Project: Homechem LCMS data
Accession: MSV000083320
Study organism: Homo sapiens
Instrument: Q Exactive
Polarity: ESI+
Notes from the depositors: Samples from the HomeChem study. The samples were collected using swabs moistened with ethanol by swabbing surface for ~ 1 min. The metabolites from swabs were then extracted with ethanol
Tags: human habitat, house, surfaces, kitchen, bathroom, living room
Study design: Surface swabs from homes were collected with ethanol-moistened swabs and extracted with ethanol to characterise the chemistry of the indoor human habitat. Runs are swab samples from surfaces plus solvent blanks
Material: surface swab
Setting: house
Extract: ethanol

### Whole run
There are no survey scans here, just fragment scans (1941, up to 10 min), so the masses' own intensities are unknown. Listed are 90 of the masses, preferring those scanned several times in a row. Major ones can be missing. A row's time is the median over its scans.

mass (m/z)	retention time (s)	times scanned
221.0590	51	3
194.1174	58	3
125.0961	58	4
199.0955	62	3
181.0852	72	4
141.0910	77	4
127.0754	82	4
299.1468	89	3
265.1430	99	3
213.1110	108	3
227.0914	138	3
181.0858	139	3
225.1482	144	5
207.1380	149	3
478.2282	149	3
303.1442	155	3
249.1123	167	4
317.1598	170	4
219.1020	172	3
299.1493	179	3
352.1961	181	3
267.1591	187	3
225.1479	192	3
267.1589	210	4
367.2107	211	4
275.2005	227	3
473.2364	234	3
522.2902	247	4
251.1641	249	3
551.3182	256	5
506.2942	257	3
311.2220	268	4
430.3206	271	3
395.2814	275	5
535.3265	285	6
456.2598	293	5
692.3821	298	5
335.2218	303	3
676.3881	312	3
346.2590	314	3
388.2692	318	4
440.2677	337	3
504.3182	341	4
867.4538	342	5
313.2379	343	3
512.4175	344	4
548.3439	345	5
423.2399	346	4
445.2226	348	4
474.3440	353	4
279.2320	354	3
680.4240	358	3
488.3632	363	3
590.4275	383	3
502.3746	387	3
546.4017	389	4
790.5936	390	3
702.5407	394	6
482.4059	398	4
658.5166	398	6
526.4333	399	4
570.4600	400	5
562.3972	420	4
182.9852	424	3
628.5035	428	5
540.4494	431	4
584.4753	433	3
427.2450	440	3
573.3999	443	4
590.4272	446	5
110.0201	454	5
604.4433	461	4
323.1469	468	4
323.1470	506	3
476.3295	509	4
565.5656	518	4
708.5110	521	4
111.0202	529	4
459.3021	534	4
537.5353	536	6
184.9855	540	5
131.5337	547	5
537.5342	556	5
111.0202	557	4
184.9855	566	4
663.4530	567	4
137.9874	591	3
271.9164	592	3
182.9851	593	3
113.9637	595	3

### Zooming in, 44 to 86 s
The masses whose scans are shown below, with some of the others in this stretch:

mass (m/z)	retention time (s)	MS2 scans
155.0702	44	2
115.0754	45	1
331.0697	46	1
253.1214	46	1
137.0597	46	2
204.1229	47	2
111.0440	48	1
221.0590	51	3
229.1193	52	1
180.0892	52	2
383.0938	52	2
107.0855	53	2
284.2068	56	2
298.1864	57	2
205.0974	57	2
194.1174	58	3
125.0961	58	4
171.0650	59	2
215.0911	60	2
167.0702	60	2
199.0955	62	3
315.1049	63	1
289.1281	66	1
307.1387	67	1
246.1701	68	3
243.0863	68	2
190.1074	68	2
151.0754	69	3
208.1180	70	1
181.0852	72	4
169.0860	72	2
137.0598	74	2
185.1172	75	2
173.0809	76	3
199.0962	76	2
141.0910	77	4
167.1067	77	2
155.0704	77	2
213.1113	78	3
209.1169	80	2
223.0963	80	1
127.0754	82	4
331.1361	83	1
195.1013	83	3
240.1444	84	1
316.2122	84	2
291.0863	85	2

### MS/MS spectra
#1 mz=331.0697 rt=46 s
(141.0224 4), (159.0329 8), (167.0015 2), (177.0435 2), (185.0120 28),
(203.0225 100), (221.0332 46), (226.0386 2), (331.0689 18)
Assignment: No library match. No formula scored well. Mass differences fit C6H10O4 to 185.0120.

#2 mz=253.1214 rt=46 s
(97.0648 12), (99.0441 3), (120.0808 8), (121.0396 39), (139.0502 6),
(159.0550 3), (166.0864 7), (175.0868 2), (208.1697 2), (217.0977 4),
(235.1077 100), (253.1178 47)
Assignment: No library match. No formula scored well. Fragments with one fitting formula: 120.0808 C8H10N+, 97.0648 C6H9O+.

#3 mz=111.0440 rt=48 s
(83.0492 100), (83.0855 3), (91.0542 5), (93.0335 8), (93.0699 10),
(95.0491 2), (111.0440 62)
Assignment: Composition C6H7O2+; not identified further. (p = 1.00).
Annotated peaks: 111.0440 = C6H7O2+ precursor; 93.0335 = C6H5O+ (loss of H2O); 83.0492 = C5H7O+ (loss of CO)

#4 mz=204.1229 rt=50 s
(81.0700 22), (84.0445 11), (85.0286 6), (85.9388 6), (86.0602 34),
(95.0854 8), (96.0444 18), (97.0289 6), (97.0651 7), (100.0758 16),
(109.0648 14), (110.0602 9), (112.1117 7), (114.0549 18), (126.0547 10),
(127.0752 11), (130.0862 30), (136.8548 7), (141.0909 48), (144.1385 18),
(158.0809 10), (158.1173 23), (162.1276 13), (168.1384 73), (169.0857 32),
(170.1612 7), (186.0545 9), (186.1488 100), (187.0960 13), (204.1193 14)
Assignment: Ion formula probably C9H18NO4+. (p = 0.89).
Annotated peaks: 187.0960 = C9H15O4+ (loss of NH3); 169.0857 = C9H13O3+ (loss of H2O + NH3); 158.1173 = C8H16NO2+ (loss of CH2O2); 158.0809 = C7H12NO3+ (loss of C2H6O); 141.0909 = C8H13O2+ (loss of CH5NO2); 130.0862 = C6H12NO2+ (loss of C3H6O2); 127.0752 = C7H11O2+ (loss of C2H7NO2); 126.0547 = C6H8NO2+; 114.0549 = C5H8NO2+ (loss of C4H10O2); 112.1117 = C7H14N+ (loss of C2H4O4); 110.0602 = C6H8NO+; 109.0648 = C7H9O+; 100.0758 = C5H10NO+; 97.0651 = C6H9O+; 97.0289 = C5H5O2+; 96.0444 = C5H6NO+; 95.0854 = C7H11+; 86.0602 = C4H8NO+; 85.0286 = C4H5O2+; 84.0445 = C4H6NO+; 81.0700 = C6H9+

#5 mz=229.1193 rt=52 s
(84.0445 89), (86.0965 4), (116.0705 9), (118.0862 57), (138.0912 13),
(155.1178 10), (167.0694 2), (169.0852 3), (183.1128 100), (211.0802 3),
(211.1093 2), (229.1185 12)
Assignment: Tentative: Pyroglutamylvaline (C10H16N2O4, [M+H]+), CC(C)C(NC(=O)C1CCC(=O)N1)C(=O)O, or a close isomer. Compound class: Carboxylic acids and derivatives.
Annotated peaks: 229.1185 = C10H17N2O4+ precursor; 183.1128 = C9H15N2O2+ (loss of CH2O2); 155.1178 = C8H15N2O+ (loss of C2H2O3); 138.0912 = C8H12NO+ (loss of C2H5NO3); 118.0862 = C5H12NO2+; 116.0705 = C5H10NO2+; 86.0965 = C5H12N+; 84.0445 = C4H6NO+

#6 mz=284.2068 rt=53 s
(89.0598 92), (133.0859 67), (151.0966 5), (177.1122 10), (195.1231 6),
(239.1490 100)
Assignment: [M+NH4]+ of C12H26O6; best candidate, uncertain: 3,6,9,12,15-Pentaoxaheptadecan-1-ol, CCOCCOCCOCCOCCOCCO. (p = 0.55). Likely class: Organooxygen compounds.
Structure candidates for C12H26O6 [M+NH4]+, most likely first: 3,6,9,12,15-Pentaoxaheptadecan-1-ol, CCOCCOCCOCCOCCOCCO, p=0.55; something else, p=0.45
Annotated peaks: 239.1490 = C10H23O6+ (loss of C2H7N); 195.1231 = C8H19O5+ (loss of C4H11NO); 151.0966 = C6H15O4+; 133.0859 = C6H13O3+; 89.0598 = C4H9O2+

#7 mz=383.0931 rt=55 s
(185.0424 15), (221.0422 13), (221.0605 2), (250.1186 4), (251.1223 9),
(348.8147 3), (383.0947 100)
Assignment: C15H20NaO10+; most likely C15H20O10 as [M+Na]+. No structure assigned. (p = 0.96).
Structure candidates for C15H20O10 [M+Na]+, most likely first: Glucosyringic acid, COc1cc(C(=O)O)cc(OC)c1OC1OC(CO)C(O)C(O)C1O, p=0.09; Benzoic acid + 1O, 2MeO, O-Hex, COc1cc(C(=O)OC2OC(CO)C(O)C(O)C2O)cc(OC)c1O, p=0.08; COc1cc(C(=O)OC2OC(CO)C(O)C(O)C2O)cc(O)c1OC, p=0.04; something else, p=0.79
Annotated peaks: 383.0947 = C15H20NaO10+ precursor; 221.0422 = C9H10NaO5+; 185.0424 = C6H10NaO5+

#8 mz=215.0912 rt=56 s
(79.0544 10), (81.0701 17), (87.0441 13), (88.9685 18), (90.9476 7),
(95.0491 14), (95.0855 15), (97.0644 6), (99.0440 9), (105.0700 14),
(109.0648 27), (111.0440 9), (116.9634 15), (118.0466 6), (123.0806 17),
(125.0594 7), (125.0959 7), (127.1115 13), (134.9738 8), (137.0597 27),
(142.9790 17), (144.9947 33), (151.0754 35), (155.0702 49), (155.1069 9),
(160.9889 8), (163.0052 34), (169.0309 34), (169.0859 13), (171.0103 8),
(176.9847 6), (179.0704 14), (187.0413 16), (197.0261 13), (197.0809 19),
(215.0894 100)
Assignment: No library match. No formula scored well. Mass differences fit H2O to 197.0809, 2 H2O to 179.0704, C2H4O2 to 155.0702, CH2O2 + H2O to 151.0754. Fragments with one fitting formula: 169.0859 C9H13O3+, 155.1069 C9H15O2+, 155.0702 C8H11O3+, 151.0754 C9H11O2+, 137.0597 C8H9O2+, 127.1115 C8H15O+, 125.0594 C7H9O2+, 111.0440 C6H7O2+, 109.0648 C7H9O+, 105.0700 C8H9+, 99.0440 C5H7O2+, 97.0644 C6H9O+, 95.0855 C7H11+, 95.0491 C6H7O+, 87.0441 C4H7O2+, 81.0701 C6H9+, 79.0544 C6H7+.

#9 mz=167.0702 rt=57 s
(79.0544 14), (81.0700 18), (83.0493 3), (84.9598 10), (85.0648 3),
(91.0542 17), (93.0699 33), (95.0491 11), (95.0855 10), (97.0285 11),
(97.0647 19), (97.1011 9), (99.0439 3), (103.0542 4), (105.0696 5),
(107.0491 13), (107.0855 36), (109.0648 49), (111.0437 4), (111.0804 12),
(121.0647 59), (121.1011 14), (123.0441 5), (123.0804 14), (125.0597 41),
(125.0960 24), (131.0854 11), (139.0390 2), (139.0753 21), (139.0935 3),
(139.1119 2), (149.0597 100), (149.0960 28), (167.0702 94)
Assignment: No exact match. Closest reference: 3,4-dihydroxyphenylglycol, OCC(O)c1ccc(O)c(O)c1 ([M+H-H2O]+ 153.0546), shifted by +14.0157 (+CH2). Ion formula C9H11O3+. The link is tentative.
Annotated peaks: 167.0702 = C9H11O3+ precursor; 149.0597 = C9H9O2+ (loss of H2O); 139.0753 = C8H11O2+ (loss of CO); 139.0390 = C7H7O3+ (loss of C2H4); 125.0597 = C7H9O2+ (loss of C2H2O); 123.0441 = C7H7O2+ (loss of C2H4O); 121.0647 = C8H9O+ (loss of CH2O2); 111.0804 = C7H11O+ (loss of C2O2); 111.0437 = C6H7O2+ (loss of C3H4O); 109.0648 = C7H9O+ (loss of C2H2O2); 107.0491 = C7H7O+ (loss of C2H4O2); 97.0647 = C6H9O+ (loss of C3H2O2); 95.0855 = C7H11+ (loss of C2O3); 95.0491 = C6H7O+ (loss of C3H4O2); 93.0699 = C7H9+ (loss of C2H2O3); 83.0493 = C5H7O+ (loss of C4H4O2); 81.0700 = C6H9+ (loss of C3H2O3); 79.0544 = C6H7+ (loss of C3H4O3)

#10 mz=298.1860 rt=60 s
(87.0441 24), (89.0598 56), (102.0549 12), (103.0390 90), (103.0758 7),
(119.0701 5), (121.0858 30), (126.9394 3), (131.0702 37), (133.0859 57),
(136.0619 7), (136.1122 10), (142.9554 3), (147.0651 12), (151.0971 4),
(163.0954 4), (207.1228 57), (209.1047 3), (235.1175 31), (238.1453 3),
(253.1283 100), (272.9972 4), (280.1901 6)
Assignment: C12H28NO7+; most likely C12H24O7 as [M+NH4]+. No structure assigned. (p = 0.97). Likely class: Carboxylic acids and derivatives.
Structure candidates for C12H24O7 [M+NH4]+, most likely first: CCOC(=O)COCCOCCOCCOCCO, p=0.48; something else, p=0.52
Annotated peaks: 253.1283 = C10H21O7+ (loss of C2H7N); 235.1175 = C10H19O6+; 207.1228 = C9H19O5+ (loss of C3H9NO2); 147.0651 = C6H11O4+; 133.0859 = C6H13O3+; 131.0702 = C6H11O3+; 119.0701 = C5H11O3+; 103.0758 = C5H11O2+; 103.0390 = C4H7O3+; 89.0598 = C4H9O2+; 87.0441 = C4H7O2+

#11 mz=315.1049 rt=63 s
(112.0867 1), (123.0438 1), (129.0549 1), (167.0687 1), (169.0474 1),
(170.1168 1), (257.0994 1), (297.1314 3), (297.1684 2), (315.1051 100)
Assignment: Ion formula probably C12H20NaO8+.

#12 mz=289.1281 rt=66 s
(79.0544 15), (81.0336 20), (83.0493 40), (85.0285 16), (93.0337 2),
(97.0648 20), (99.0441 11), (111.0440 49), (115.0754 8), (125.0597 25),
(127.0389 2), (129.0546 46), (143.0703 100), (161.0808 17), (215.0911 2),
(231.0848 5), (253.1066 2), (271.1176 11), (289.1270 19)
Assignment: Composition C13H21O7+; not identified further. (p = 0.99).
Annotated peaks: 289.1270 = C13H21O7+ precursor; 271.1176 = C13H19O6+ (loss of H2O); 161.0808 = C7H13O4+; 143.0703 = C7H11O3+; 129.0546 = C6H9O3+; 125.0597 = C7H9O2+; 115.0754 = C6H11O2+; 111.0440 = C6H7O2+; 99.0441 = C5H7O2+; 97.0648 = C6H9O+; 85.0285 = C4H5O2+; 83.0493 = C5H7O+; 81.0336 = C5H5O+; 79.0544 = C6H7+

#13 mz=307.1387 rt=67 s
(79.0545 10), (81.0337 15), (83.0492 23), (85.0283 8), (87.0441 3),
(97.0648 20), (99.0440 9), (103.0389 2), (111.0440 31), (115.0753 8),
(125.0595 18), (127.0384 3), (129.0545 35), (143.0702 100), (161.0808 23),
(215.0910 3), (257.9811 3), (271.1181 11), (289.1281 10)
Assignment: Composition C13H23O8+; not identified further. Another ion of the same compound would help confirm this. (p = 0.97).
Annotated peaks: 289.1281 = C13H21O7+ (loss of H2O); 271.1181 = C13H19O6+ (loss of 2 H2O); 161.0808 = C7H13O4+; 143.0702 = C7H11O3+; 129.0545 = C6H9O3+; 125.0595 = C7H9O2+; 115.0753 = C6H11O2+; 111.0440 = C6H7O2+; 99.0440 = C5H7O2+; 97.0648 = C6H9O+; 85.0283 = C4H5O2+; 83.0492 = C5H7O+; 81.0337 = C5H5O+; 79.0545 = C6H7+

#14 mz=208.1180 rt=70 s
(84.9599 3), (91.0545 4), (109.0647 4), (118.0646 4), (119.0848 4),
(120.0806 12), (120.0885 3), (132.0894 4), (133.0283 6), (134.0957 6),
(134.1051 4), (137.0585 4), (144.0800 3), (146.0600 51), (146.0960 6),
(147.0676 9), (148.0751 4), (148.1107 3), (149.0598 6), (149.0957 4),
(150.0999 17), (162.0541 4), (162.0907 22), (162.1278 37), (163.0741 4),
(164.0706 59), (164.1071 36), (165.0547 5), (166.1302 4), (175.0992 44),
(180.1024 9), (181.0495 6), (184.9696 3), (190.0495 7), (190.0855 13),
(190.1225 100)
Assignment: Ion formula probably C8H18NO5+. Another ion of the same compound would help confirm this.

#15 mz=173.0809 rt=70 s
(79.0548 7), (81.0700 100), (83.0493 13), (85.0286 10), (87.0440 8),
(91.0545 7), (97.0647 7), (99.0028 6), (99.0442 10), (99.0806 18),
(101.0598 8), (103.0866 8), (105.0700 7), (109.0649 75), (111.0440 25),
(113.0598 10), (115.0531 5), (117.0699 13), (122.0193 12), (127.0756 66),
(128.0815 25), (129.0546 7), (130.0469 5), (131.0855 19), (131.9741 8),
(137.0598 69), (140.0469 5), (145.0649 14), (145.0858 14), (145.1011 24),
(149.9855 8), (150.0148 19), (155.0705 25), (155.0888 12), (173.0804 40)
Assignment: Composition C8H13O4+; not identified further. (p = 0.99).
Annotated peaks: 173.0804 = C8H13O4+ precursor; 155.0705 = C8H11O3+ (loss of H2O); 145.0858 = C7H13O3+ (loss of CO); 137.0598 = C8H9O2+ (loss of 2 H2O); 129.0546 = C6H9O3+ (loss of C2H4O); 127.0756 = C7H11O2+ (loss of CH2O2); 113.0598 = C6H9O2+ (loss of C2H4O2); 111.0440 = C6H7O2+ (loss of C2H6O2); 109.0649 = C7H9O+ (loss of CH2O2 + H2O); 101.0598 = C5H9O2+ (loss of C3H4O2); 99.0806 = C6H11O+ (loss of C2H2O3); 99.0442 = C5H7O2+ (loss of C3H6O2); 97.0647 = C6H9O+ (loss of C2H4O3); 91.0545 = C7H7+; 87.0440 = C4H7O2+ (loss of C4H6O2); 85.0286 = C4H5O2+ (loss of C4H8O2); 83.0493 = C5H7O+ (loss of C3H6O3); 81.0700 = C6H9+ (loss of C2H4O4); 79.0548 = C6H7+ (loss of C2H6O4)

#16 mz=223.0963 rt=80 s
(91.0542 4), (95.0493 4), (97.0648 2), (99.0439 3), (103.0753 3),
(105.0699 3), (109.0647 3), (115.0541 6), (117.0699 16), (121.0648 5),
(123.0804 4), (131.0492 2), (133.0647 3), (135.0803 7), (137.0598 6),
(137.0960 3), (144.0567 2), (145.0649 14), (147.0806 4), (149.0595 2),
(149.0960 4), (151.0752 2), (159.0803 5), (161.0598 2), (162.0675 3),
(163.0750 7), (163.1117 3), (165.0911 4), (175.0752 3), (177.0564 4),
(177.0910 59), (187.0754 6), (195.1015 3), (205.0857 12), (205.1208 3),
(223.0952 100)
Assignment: Level 3: related to the [M+H]+ ion of 7,8-dihydroxy-3,5,7-trimethyl-8,8a-dihydro-1H-isochromen-6(7H)-one, CC1=CC2=C(C)C(=O)C(C)(O)C(O)C2CO1, with -H2 (-2.0157 Da). That gives C12H14O4 ([M+H]+). The formula is firmer than the structure.
Annotated peaks: 223.0952 = C12H15O4+ precursor; 205.0857 = C12H13O3+ (loss of H2O); 187.0754 = C12H11O2+ (loss of 2 H2O); 177.0910 = C11H13O2+ (loss of CH2O2); 175.0752 = C11H11O2+ (loss of CH4O2); 165.0911 = C10H13O2+ (loss of C2H2O2); 163.0750 = C10H11O2+ (loss of C2H4O2); 161.0598 = C10H9O2+ (loss of C2H6O2); 159.0803 = C11H11O+ (loss of CH2O2 + H2O); 149.0960 = C10H13O+ (loss of C2H2O3); 149.0595 = C9H9O2+ (loss of C3H6O2); 147.0806 = C10H11O+ (loss of C2H4O3); 145.0649 = C10H9O+ (loss of C2H6O3); 137.0960 = C9H13O+ (loss of C3H2O3); 133.0647 = C9H9O+ (loss of C3H6O3); 131.0492 = C9H7O+ (loss of C3H8O3); 121.0648 = C8H9O+; 117.0699 = C9H9+; 115.0541 = C9H7+; 109.0647 = C7H9O+; 105.0699 = C8H9+; 95.0493 = C6H7O+; 91.0542 = C7H7+

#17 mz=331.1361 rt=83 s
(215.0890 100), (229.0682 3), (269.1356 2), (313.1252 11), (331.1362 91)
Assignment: Ion formula probably C13H24NaO8+. Another ion of the same compound would help confirm this. (p = 0.64).
Annotated peaks: 331.1362 = C13H24NaO8+ precursor; 313.1252 = C13H22NaO7+ (loss of H2O); 215.0890 = C8H16NaO5+

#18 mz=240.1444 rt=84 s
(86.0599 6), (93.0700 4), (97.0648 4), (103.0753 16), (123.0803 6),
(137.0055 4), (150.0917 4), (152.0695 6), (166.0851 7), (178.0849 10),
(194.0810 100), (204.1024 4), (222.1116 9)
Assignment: Ion formula probably C9H22NO6+. Another ion of the same compound would help confirm this.

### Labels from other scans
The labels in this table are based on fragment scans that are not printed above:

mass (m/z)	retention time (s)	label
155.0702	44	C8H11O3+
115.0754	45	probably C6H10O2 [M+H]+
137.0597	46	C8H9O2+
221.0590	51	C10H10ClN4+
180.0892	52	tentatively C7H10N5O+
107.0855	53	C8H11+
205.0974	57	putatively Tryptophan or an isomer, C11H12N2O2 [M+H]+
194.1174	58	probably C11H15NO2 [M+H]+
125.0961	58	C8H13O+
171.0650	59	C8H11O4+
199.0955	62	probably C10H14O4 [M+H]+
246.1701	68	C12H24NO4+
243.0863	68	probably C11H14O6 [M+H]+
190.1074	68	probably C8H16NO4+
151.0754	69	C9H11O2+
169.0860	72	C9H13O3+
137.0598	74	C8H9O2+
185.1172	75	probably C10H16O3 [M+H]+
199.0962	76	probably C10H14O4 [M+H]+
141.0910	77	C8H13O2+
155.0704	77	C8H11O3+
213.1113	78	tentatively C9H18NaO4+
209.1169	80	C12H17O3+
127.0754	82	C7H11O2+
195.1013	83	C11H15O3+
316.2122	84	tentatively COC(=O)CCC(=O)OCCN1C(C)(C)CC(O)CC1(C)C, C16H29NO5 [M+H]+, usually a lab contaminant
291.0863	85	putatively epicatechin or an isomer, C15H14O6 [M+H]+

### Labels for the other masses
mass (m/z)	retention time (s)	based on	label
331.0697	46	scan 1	not assigned
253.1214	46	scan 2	not assigned
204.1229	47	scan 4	tentatively C9H18NO4+
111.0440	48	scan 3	C6H7O2+
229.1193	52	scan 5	tentatively Pyroglutamylvaline or an isomer, C10H16N2O4 [M+H]+
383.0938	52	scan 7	probably C15H20O10 [M+Na]+
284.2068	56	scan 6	tentatively 3,6,9,12,15-Pentaoxaheptadecan-1-ol, C12H26O6 [M+NH4]+, usually a lab contaminant
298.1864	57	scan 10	probably C12H24O7 [M+NH4]+
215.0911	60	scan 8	not assigned
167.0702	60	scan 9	C9H11O3+
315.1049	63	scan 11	tentatively C12H20NaO8+
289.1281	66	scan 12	C13H21O7+
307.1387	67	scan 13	probably C13H23O8+
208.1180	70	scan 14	tentatively C8H18NO5+
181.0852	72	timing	probably [M+H-H2O]+ of the molecule that gives 199.0962 (C10H14O4)
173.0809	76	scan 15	C8H13O4+
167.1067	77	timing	probably [M+H-H2O]+ of the molecule that gives 185.1172 (C10H16O3)
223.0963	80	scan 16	probably C12H14O4 [M+H]+
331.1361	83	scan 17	tentatively C13H24NaO8+
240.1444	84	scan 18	tentatively C9H22NO6+

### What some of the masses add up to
- At 75 s, 2 masses probably come from one molecule, C10H16O3: 185.1172 [M+H]+ and 167.1067 [M+H-H2O]+.
- At 76 s, 2 masses probably come from one molecule, C10H14O4: 199.0962 [M+H]+ and 181.0852 [M+H-H2O]+.